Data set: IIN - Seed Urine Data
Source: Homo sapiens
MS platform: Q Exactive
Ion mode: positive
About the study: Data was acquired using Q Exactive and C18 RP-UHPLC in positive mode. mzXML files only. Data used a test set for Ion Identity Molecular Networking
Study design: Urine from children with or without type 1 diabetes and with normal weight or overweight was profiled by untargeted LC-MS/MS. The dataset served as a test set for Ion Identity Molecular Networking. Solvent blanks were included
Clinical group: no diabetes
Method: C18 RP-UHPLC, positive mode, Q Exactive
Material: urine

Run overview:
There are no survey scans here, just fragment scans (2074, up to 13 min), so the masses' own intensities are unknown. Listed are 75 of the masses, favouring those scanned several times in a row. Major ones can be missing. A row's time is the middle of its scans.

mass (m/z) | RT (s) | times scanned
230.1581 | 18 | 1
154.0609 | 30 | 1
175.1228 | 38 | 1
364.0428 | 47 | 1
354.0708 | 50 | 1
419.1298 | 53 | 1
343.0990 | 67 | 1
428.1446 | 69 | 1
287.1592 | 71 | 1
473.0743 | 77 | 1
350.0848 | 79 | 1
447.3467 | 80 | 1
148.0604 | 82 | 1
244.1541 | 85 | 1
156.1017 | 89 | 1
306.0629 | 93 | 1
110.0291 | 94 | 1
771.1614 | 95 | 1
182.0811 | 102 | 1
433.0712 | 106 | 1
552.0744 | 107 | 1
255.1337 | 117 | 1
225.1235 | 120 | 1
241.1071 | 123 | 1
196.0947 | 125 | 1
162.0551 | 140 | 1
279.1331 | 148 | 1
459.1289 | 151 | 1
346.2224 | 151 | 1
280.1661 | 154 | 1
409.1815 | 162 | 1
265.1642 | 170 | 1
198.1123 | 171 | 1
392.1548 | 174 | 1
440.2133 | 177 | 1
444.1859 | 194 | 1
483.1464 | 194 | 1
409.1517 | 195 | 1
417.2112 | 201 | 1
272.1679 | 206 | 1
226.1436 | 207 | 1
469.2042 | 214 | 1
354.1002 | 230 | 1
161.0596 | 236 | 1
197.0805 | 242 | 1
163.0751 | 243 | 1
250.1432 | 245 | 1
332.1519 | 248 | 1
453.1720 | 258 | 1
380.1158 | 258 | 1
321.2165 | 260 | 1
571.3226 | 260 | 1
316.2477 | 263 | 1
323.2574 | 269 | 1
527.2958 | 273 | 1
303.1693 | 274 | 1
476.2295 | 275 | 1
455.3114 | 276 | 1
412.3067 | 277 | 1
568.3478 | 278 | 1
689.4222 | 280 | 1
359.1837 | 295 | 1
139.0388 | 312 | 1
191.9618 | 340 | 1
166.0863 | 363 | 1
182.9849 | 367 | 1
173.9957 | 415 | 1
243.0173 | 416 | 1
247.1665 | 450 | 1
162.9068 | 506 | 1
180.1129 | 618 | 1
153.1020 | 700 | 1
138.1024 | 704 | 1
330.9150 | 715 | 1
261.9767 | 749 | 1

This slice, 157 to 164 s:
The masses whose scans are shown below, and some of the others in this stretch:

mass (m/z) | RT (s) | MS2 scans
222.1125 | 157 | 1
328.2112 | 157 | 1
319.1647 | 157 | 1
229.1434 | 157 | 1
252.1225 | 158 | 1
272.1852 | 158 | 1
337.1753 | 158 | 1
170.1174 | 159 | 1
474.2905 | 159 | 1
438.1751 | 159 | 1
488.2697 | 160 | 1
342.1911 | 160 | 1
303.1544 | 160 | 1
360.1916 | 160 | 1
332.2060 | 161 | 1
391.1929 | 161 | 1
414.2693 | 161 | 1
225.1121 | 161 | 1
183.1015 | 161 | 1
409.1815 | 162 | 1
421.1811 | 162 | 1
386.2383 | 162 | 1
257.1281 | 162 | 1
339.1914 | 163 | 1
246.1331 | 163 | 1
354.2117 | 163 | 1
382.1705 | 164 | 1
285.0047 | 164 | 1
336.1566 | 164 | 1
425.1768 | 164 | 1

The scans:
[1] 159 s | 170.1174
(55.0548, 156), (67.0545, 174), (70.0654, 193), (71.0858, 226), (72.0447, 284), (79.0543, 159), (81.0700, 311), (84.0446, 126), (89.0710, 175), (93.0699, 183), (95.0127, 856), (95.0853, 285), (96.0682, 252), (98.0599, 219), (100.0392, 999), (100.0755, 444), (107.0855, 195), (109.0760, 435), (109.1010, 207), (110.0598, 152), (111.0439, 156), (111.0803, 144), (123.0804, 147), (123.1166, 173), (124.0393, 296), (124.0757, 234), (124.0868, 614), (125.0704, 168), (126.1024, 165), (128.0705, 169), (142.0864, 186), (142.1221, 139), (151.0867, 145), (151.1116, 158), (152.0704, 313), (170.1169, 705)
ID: The ion is C9H16NO2+.
Annotated peaks: 170.1169 C9H16NO2+ precursor | 142.1221 C8H16NO+ loss of CO | 142.0864 C7H12NO2+ loss of C2H4 | 128.0705 C6H10NO2+ loss of C3H6 | 124.0757 C7H10NO+ loss of C2H6O | 123.0804 C8H11O+ loss of CH5NO | 111.0803 C7H11O+ loss of C2H5NO | 111.0439 C6H7O2+ loss of C3H9N | 110.0598 C6H8NO+ loss of C3H8O | 109.1010 C8H13+ loss of CH3NO2 | 107.0855 C8H11+ loss of CH5NO2 | 100.0755 C5H10NO+ loss of C4H6O | 100.0392 C4H6NO2+ loss of C5H10 | 98.0599 C5H8NO+ loss of C4H8O | 95.0853 C7H11+ loss of C2H5NO2 | 93.0699 C7H9+ loss of C2H7NO2 | 84.0446 C4H6NO+ loss of C5H10O | 81.0700 C6H9+ loss of C3H7NO2 | 79.0543 C6H7+ loss of C3H9NO2 | 72.0447 C3H6NO+ loss of C6H10O | 71.0858 C5H11+ loss of C4H5NO2 | 70.0654 C4H8N+ loss of C5H8O2 | 67.0545 C5H7+ loss of C4H9NO2 | 55.0548 C4H7+ loss of C5H9NO2

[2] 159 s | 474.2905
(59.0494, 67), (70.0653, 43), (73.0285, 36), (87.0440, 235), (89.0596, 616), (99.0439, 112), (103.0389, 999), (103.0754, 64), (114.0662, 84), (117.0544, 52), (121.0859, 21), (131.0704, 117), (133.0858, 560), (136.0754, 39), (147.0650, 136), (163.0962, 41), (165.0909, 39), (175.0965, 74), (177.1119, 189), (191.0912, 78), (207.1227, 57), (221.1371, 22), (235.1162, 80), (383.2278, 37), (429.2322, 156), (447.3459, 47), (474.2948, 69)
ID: Likely formula C20H40O11 ([M+NH4]+, ion C20H44NO11+).
Annotated peaks: 474.2948 C20H44NO11+ precursor | 429.2322 C18H37O11+ loss of C2H7N | 207.1227 C9H19O5+ | 191.0912 C8H15O5+ | 177.1119 C8H17O4+ | 175.0965 C8H15O4+ | 163.0962 C7H15O4+ | 147.0650 C6H11O4+ | 133.0858 C6H13O3+ | 131.0704 C6H11O3+ | 117.0544 C5H9O3+ | 103.0754 C5H11O2+ | 103.0389 C4H7O3+ | 99.0439 C5H7O2+ | 89.0596 C4H9O2+ | 87.0440 C4H7O2+ | 59.0494 C3H7O+
Candidates for C20H40O11 [M+NH4]+, with the chance of each: 19% CCOC(=O)COCCOCCOCCOCCOCCOCCOCCOCCO (in silico) | 81% not listed

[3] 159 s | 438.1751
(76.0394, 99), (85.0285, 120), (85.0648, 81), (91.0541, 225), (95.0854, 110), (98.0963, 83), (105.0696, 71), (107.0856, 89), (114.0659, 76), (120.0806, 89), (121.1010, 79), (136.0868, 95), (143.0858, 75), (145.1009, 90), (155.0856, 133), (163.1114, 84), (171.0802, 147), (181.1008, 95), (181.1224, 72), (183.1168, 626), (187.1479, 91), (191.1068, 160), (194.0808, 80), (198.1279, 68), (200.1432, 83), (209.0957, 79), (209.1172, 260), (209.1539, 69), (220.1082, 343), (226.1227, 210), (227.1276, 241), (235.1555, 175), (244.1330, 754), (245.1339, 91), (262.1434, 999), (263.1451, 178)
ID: Likely formula C21H27NO9 ([M+H]+, ion C21H28NO9+). Class: Organooxygen compounds.
Annotated peaks: 262.1434 C15H20NO3+ loss of C6H8O6 | 244.1330 C15H18NO2+ loss of C6H10O7 | 235.1555 C14H21NO2+• | 227.1276 C12H19O4+ | 226.1227 C15H16NO+ | 220.1082 C13H16O3+• | 209.1539 C13H21O2+ | 209.1172 C12H17O3+ | 209.0957 C15H13O+ | 200.1432 C14H18N+ | 198.1279 C14H16N+ | 194.0808 C10H12NO3+ | 191.1068 C12H15O2+ | 187.1479 C14H19+ | 183.1168 C14H15+ | 181.1224 C11H17O2+ | 181.1008 C14H13+ | 171.0802 C12H11O+ | 163.1114 C11H15O+ | 155.0856 C12H11+ | 145.1009 C11H13+ | 143.0858 C11H11+ | 121.1010 C9H13+ | 120.0806 C8H10N+ | 107.0856 C8H11+ | 105.0696 C8H9+ | 98.0963 C6H12N+ | 95.0854 C7H11+ | 91.0541 C7H7+ | 85.0648 C5H9O+ | 85.0285 C4H5O2+ | 76.0394 C2H6NO2+

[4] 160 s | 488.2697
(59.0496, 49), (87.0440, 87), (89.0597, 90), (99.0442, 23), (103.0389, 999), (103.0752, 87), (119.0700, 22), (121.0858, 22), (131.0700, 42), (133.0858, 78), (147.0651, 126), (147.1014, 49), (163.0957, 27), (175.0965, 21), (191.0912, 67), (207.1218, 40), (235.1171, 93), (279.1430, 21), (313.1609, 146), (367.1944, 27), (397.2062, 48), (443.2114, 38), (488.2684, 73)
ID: Likely formula C20H38O12 ([M+NH4]+, ion C20H42NO12+). Class: Carboxylic acids and derivatives.
Annotated peaks: 488.2684 C20H42NO12+ precursor | 397.2062 C17H33O10+ loss of C3H9NO2 | 235.1171 C10H19O6+ | 191.0912 C8H15O5+ | 147.1014 C7H15O3+ | 147.0651 C6H11O4+ | 133.0858 C6H13O3+ | 131.0700 C6H11O3+ | 103.0752 C5H11O2+ | 103.0389 C4H7O3+ | 89.0597 C4H9O2+ | 87.0440 C4H7O2+ | 59.0496 C3H7O+
Candidates for C20H38O12 [M+NH4]+, with the chance of each: 15% CCOC(=O)COCCOCCOCCOCCOCCOCCOCCOCC(=O)O (in silico) | 13% COC(=O)CCOCCOCCOCCOCCOCCOCCOCCOCC(=O)O | 4% COC(=O)COCCOCCOCCOCCOCCOCCOCCOCC(=O)OC | 3% CC(=O)OCCOCCOCCOCCOCCOCCOCCOCCOCC(=O)O | 65% not listed

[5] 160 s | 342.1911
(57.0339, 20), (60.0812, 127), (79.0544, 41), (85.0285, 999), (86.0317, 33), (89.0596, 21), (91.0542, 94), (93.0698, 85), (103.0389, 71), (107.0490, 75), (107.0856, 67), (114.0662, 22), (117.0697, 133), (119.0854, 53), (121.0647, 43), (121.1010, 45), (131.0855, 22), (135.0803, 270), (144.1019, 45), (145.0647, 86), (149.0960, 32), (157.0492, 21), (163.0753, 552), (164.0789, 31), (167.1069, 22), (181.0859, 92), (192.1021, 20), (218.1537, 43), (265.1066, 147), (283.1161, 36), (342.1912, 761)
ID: Lipid: CAR 10:3;O2 (C17H27NO6, [M+H]+). Only the carbons, unsaturation and extra oxygens of the chain are known.
Annotated peaks: 342.1912 C17H28NO6+ precursor | 265.1066 C14H17O5+ | 218.1537 C14H20NO+ loss of C3H8O5 | 181.0859 C10H13O3+ loss of C7H15NO3 | 163.0753 C10H11O2+ loss of C7H17NO4 | 145.0647 C10H9O+ | 144.1019 C7H14NO2+ loss of C10H14O4 | 135.0803 C9H11O+ | 121.1010 C9H13+ | 121.0647 C8H9O+ | 119.0854 C9H11+ | 117.0697 C9H9+ | 107.0856 C8H11+ | 107.0490 C7H7O+ | 103.0389 C4H7O3+ | 93.0698 C7H9+ | 91.0542 C7H7+ | 85.0285 C4H5O2+ | 79.0544 C6H7+ | 60.0812 C3H10N+

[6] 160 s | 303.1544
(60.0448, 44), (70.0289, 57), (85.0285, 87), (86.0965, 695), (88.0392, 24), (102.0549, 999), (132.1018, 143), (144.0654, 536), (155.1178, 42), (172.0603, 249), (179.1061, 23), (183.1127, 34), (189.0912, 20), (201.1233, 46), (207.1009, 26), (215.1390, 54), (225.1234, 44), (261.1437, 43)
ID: Likely formula C13H22N2O6 ([M+H]+, ion C13H23N2O6+). Class: Carboxylic acids and derivatives.
Annotated peaks: 261.1437 C11H21N2O5+ loss of C2H2O | 225.1234 C11H17N2O3+ loss of C2H6O3 | 215.1390 C10H19N2O3+ loss of C3H4O3 | 201.1233 C9H17N2O3+ loss of C4H6O3 | 172.0603 C7H10NO4+ loss of C6H13NO2 | 155.1178 C8H15N2O+ loss of C5H8O5 | 144.0654 C6H10NO3+ loss of C7H13NO3 | 132.1018 C6H14NO2+ loss of C7H9NO4 | 102.0549 C4H8NO2+ | 86.0965 C5H12N+ | 85.0285 C4H5O2+ | 70.0289 C3H4NO+ | 60.0448 C2H6NO+

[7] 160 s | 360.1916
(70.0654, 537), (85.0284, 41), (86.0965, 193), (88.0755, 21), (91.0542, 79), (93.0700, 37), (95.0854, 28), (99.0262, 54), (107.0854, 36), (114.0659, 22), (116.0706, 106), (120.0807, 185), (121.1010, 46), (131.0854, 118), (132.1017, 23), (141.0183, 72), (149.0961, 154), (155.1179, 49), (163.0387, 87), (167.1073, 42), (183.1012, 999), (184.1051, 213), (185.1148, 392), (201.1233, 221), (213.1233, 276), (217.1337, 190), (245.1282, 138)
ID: Tentatively Phe-Pro-Pro, NC(Cc1ccccc1)C(=O)N1CCCC1C(=O)N1CCCC1C(=O)O or a related isomer (C19H25N3O4, [M+H]+). A better scan would help confirm this.
Annotated peaks: 245.1282 C14H17N2O2+ loss of C5H9NO2 | 217.1337 C13H17N2O+ loss of C6H9NO3 | 213.1233 C10H17N2O3+ loss of C9H9NO | 201.1233 C9H17N2O3+ loss of C10H9NO | 183.1012 C10H15O3+ loss of C9H11N3O | 167.1073 C10H15O2+ loss of C9H11N3O2 | 163.0387 C9H7O3+ loss of C10H19N3O | 155.1179 C8H15N2O+ | 149.0961 C10H13O+ | 141.0183 C6H5O4+ | 131.0854 C10H11+ | 121.1010 C9H13+ | 120.0807 C8H10N+ | 116.0706 C5H10NO2+ | 91.0542 C7H7+ | 86.0965 C5H12N+ | 85.0284 C4H5O2+ | 70.0654 C4H8N+

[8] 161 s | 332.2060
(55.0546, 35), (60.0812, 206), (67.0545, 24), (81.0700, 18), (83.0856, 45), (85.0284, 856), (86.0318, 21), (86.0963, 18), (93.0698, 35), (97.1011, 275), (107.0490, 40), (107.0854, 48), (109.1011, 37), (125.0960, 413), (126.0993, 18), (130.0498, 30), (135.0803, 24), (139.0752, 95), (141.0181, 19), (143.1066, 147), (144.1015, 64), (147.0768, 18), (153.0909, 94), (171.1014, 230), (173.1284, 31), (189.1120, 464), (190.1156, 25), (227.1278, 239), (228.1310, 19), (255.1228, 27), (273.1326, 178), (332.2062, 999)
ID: Fragments are those of a acylcarnitine. Mass fits CAR 9:1;O2, C16H29NO6, as [M+H]+. Only the carbons, unsaturation and extra oxygens of the chain are known.
Annotated peaks: 332.2062 C16H30NO6+ precursor | 273.1326 C13H21O6+ loss of C3H9N | 227.1278 C12H19O4+ loss of C4H11NO2 | 189.1120 C9H17O4+ loss of C7H13NO2 | 171.1014 C9H15O3+ loss of C7H15NO3 | 153.0909 C9H13O2+ loss of C7H17NO4 | 144.1015 C7H14NO2+ loss of C9H16O4 | 143.1066 C8H15O2+ loss of C8H15NO4 | 139.0752 C8H11O2+ loss of C8H19NO4 | 125.0960 C8H13O+ | 109.1011 C8H13+ | 107.0854 C8H11+ | 107.0490 C7H7O+ | 97.1011 C7H13+ | 93.0698 C7H9+ | 85.0284 C4H5O2+ | 83.0856 C6H11+ | 60.0812 C3H10N+ | 55.0546 C4H7+

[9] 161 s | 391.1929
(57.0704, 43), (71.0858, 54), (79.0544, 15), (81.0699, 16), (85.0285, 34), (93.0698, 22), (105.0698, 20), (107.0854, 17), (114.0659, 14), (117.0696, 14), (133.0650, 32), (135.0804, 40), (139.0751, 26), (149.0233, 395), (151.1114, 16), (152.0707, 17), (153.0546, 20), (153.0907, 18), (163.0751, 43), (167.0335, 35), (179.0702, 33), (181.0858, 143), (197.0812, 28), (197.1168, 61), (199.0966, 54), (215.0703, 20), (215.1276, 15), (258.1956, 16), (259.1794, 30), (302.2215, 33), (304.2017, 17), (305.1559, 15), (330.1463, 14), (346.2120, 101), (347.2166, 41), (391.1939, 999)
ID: Tentative composition C16H32NaO9+. Another ion of the same compound would help confirm this.
Annotated peaks: 391.1939 C16H32NaO9+ precursor | 199.0966 C10H15O4+ | 197.1168 C11H17O3+ | 197.0812 C10H13O4+ | 181.0858 C10H13O3+ | 179.0702 C10H11O3+ | 167.0335 C8H7O4+ | 163.0751 C10H11O2+ | 153.0907 C9H13O2+ | 153.0546 C8H9O3+ | 151.1114 C10H15O+ | 149.0233 C8H5O3+ | 139.0751 C8H11O2+ | 135.0804 C9H11O+ | 133.0650 C9H9O+ | 107.0854 C8H11+ | 105.0698 C8H9+ | 93.0698 C7H9+ | 85.0285 C4H5O2+ | 81.0699 C6H9+ | 71.0858 C5H11+ | 57.0704 C4H9+

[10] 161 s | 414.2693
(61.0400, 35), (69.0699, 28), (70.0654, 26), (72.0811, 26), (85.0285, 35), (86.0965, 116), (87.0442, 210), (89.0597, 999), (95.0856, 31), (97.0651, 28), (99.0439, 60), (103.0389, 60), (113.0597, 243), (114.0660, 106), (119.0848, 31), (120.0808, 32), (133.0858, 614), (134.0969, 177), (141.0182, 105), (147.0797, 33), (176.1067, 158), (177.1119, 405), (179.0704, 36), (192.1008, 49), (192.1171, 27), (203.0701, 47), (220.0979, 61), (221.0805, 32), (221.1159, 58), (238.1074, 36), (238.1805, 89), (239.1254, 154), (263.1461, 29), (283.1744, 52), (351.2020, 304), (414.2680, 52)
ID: Tentative composition C18H40NO9+. Another ion of the same compound would help confirm this.
Annotated peaks: 414.2680 C18H40NO9+ precursor | 351.2020 C16H31O8+ | 283.1744 C12H27O7+ loss of C6H13NO2 | 203.0701 C12H11O3+ | 177.1119 C8H17O4+ | 176.1067 C11H14NO+ | 141.0182 C6H5O4+ | 134.0969 C9H12N+ | 133.0858 C6H13O3+ | 113.0597 C6H9O2+ | 103.0389 C4H7O3+ | 99.0439 C5H7O2+ | 89.0597 C4H9O2+ | 87.0442 C4H7O2+ | 86.0965 C5H12N+

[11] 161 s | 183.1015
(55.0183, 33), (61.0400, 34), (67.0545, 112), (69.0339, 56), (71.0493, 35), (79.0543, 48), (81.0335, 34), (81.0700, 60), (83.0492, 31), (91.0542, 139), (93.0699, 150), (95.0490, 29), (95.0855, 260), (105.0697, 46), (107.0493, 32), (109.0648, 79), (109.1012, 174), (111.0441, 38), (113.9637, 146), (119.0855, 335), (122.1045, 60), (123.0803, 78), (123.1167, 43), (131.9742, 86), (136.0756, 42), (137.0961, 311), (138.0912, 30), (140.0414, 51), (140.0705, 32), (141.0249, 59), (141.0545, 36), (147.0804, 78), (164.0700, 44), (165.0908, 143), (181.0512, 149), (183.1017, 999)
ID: The ion is C10H15O3+.
Annotated peaks: 183.1017 C10H15O3+ precursor | 165.0908 C10H13O2+ loss of H2O | 147.0804 C10H11O+ loss of 2 H2O | 141.0545 C7H9O3+ loss of C3H6 | 137.0961 C9H13O+ loss of CH2O2 | 123.0803 C8H11O+ loss of C2H4O2 | 119.0855 C9H11+ loss of CH2O2 + H2O | 111.0441 C6H7O2+ loss of C4H8O | 109.1012 C8H13+ loss of C2H2O3 | 109.0648 C7H9O+ loss of C3H6O2 | 107.0493 C7H7O+ loss of C3H8O2 | 105.0697 C8H9+ loss of C2H6O3 | 95.0855 C7H11+ loss of C3H4O3 | 95.0490 C6H7O+ loss of C4H8O2 | 93.0699 C7H9+ loss of C3H6O3 | 91.0542 C7H7+ loss of C3H8O3 | 83.0492 C5H7O+ loss of C5H8O2 | 81.0700 C6H9+ loss of C4H6O3 | 81.0335 C5H5O+ loss of C5H10O2 | 79.0543 C6H7+ loss of C4H8O3 | 71.0493 C4H7O+ loss of C6H8O2 | 69.0339 C4H5O+ loss of C6H10O2 | 67.0545 C5H7+ loss of C5H8O3 | 55.0183 C3H3O+ loss of C7H12O2

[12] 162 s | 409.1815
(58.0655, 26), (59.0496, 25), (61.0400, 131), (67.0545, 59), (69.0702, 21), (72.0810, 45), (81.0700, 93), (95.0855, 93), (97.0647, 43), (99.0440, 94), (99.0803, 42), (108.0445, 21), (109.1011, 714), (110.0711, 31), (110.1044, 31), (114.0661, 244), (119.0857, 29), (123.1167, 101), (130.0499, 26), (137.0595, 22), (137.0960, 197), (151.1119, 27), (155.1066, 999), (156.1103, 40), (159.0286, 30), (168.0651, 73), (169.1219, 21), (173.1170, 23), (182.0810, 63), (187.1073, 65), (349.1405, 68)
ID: Tentative composition C19H30NaO8+. Another ion of the same compound would help confirm this.
Annotated peaks: 155.1066 C9H15O2+ | 137.0960 C9H13O+ | 123.1167 C9H15+ | 109.1011 C8H13+ | 99.0803 C6H11O+ | 99.0440 C5H7O2+ | 97.0647 C6H9O+ | 95.0855 C7H11+ | 81.0700 C6H9+ | 67.0545 C5H7+

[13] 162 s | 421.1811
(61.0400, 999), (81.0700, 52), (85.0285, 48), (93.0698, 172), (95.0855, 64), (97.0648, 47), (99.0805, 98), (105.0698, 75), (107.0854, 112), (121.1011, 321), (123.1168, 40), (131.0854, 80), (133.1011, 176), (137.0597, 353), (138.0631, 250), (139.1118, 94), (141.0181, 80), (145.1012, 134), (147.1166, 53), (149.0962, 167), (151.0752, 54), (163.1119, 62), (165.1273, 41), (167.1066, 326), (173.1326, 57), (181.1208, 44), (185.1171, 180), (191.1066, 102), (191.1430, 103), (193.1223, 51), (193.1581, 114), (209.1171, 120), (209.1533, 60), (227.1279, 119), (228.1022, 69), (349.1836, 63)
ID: Tentative formulas, best first: C17H29N2O10+ 0.82. If right, neutral C17H28N2O10, [M+H]+. If C17H29N2O10+: assigned product ions: 228.1022 C14H14NO2+, 227.1279 C12H19O4+, 209.1533 C13H21O2+, 209.1171 C12H17O3+, 193.1581 C13H21O+, 193.1223 C12H17O2+, 191.1430 C13H19O+, 191.1066 C12H15O2+, 185.1171 C10H17O3+, 173.1326 C13H17+, 167.1066 C10H15O2+, 165.1273 C11H17O+, 163.1119 C11H15O+, 151.0752 C9H11O2+, 149.0962 C10H13O+, 147.1166 C11H15+, 145.1012 C11H13+, 141.0181 C6H5O4+, 139.1118 C9H15O+, 137.0597 C8H9O2+, 133.1011 C10H13+, 131.0854 C10H11+, 121.1011 C9H13+, 107.0854 C8H11+, 105.0698 C8H9+, 99.0805 C6H11O+, 97.0648 C6H9O+, 95.0855 C7H11+, 93.0698 C7H9+, 85.0285 C4H5O2+, 81.0700 C6H9+.

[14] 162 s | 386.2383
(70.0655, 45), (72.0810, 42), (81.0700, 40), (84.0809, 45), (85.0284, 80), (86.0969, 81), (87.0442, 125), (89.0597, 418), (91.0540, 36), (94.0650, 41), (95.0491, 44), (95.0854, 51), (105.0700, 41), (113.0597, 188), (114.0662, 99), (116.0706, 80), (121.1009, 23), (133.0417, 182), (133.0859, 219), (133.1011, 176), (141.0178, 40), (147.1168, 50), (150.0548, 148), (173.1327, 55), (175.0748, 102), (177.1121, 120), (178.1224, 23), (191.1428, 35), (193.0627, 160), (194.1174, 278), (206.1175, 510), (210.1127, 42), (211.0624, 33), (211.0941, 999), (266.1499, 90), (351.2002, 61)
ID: The ion is C16H36NO9+. A better scan would help confirm this.
Annotated peaks: 351.2002 C16H31O8+ loss of H2O + NH3 | 210.1127 C11H16NO3+ | 206.1175 C12H16NO2+ | 194.1174 C11H16NO2+ | 177.1121 C8H17O4+ | 175.0748 C11H11O2+ | 173.1327 C13H17+ | 150.0548 C8H8NO2+ | 147.1168 C11H15+ | 133.1011 C10H13+ | 133.0859 C6H13O3+ | 113.0597 C6H9O2+ | 105.0700 C8H9+ | 95.0854 C7H11+ | 95.0491 C6H7O+ | 89.0597 C4H9O2+ | 87.0442 C4H7O2+ | 85.0284 C4H5O2+ | 81.0700 C6H9+

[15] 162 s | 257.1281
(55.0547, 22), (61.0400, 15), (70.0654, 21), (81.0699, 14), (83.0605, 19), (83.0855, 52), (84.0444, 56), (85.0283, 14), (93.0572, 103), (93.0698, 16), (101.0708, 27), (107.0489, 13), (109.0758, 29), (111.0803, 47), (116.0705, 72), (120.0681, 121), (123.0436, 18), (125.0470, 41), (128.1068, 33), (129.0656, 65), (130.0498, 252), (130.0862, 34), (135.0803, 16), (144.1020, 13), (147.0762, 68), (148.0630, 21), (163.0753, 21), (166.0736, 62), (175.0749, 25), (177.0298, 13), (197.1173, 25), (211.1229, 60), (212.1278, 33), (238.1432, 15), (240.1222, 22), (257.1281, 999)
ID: Tentative composition C15H17N2O2+.
Annotated peaks: 257.1281 C15H17N2O2+ precursor | 211.1229 C14H15N2+ loss of CH2O2 | 175.0749 C11H11O2+ loss of C4H6N2 | 166.0736 C8H10N2O2+• | 163.0753 C10H11O2+ loss of C5H6N2 | 135.0803 C9H11O+ loss of C6H6N2O | 130.0862 C6H12NO2+ loss of C9H5N | 129.0656 C5H9N2O2+ loss of C10H8 | 125.0470 C6H7NO2+• | 123.0436 C7H7O2+ loss of C8H10N2 | 120.0681 C7H8N2+• | 116.0705 C5H10NO2+ loss of C10H7N | 111.0803 C7H11O+ loss of C8H6N2O | 109.0758 C6H9N2+ loss of C9H8O2 | 107.0489 C7H7O+ loss of C8H10N2O | 101.0708 C4H9N2O+ loss of C11H8O | 93.0698 C7H9+ loss of C8H8N2O2 | 93.0572 C6H7N+• | 85.0283 C4H5O2+ loss of C11H12N2 | 84.0444 C4H6NO+ loss of C11H11NO | 83.0855 C6H11+ loss of C9H6N2O2 | 83.0605 C4H7N2+ loss of C11H10O2 | 81.0699 C6H9+ loss of C9H8N2O2 | 70.0654 C4H8N+ loss of C11H9NO2 | 55.0547 C4H7+

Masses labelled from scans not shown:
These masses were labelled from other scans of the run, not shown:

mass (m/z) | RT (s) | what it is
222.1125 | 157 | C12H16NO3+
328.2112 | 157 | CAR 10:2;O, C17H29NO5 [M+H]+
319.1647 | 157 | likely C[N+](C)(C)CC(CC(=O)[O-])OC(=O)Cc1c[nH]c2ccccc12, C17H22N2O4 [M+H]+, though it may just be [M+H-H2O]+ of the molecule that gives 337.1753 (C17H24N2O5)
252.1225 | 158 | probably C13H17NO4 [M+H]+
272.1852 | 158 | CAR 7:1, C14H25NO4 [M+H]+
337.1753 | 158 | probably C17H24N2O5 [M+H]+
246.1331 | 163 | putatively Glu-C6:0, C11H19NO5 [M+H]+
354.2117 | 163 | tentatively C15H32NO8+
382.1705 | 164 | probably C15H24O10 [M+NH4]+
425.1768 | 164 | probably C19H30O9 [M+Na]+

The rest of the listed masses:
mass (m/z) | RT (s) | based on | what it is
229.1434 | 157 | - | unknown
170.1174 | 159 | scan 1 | C9H16NO2+
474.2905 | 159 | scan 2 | probably C20H40O11 [M+NH4]+, in a PEG-type series, so probably a contaminant
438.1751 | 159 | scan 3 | probably C21H27NO9 [M+H]+
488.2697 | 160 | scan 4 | probably C20H38O12 [M+NH4]+
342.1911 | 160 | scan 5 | CAR 10:3;O2, C17H27NO6 [M+H]+
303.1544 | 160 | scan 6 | probably C13H22N2O6 [M+H]+
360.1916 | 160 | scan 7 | tentatively Phe-Pro-Pro or an isomer, C19H25N3O4 [M+H]+
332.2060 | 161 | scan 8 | CAR 9:1;O2, C16H29NO6 [M+H]+
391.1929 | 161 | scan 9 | tentatively C16H32NaO9+
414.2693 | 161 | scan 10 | tentatively C18H40NO9+
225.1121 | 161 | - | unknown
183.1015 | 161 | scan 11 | C10H15O3+
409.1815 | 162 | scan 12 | tentatively C19H30NaO8+
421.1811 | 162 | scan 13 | unknown
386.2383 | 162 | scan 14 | probably C16H36NO9+
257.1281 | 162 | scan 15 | tentatively C15H17N2O2+
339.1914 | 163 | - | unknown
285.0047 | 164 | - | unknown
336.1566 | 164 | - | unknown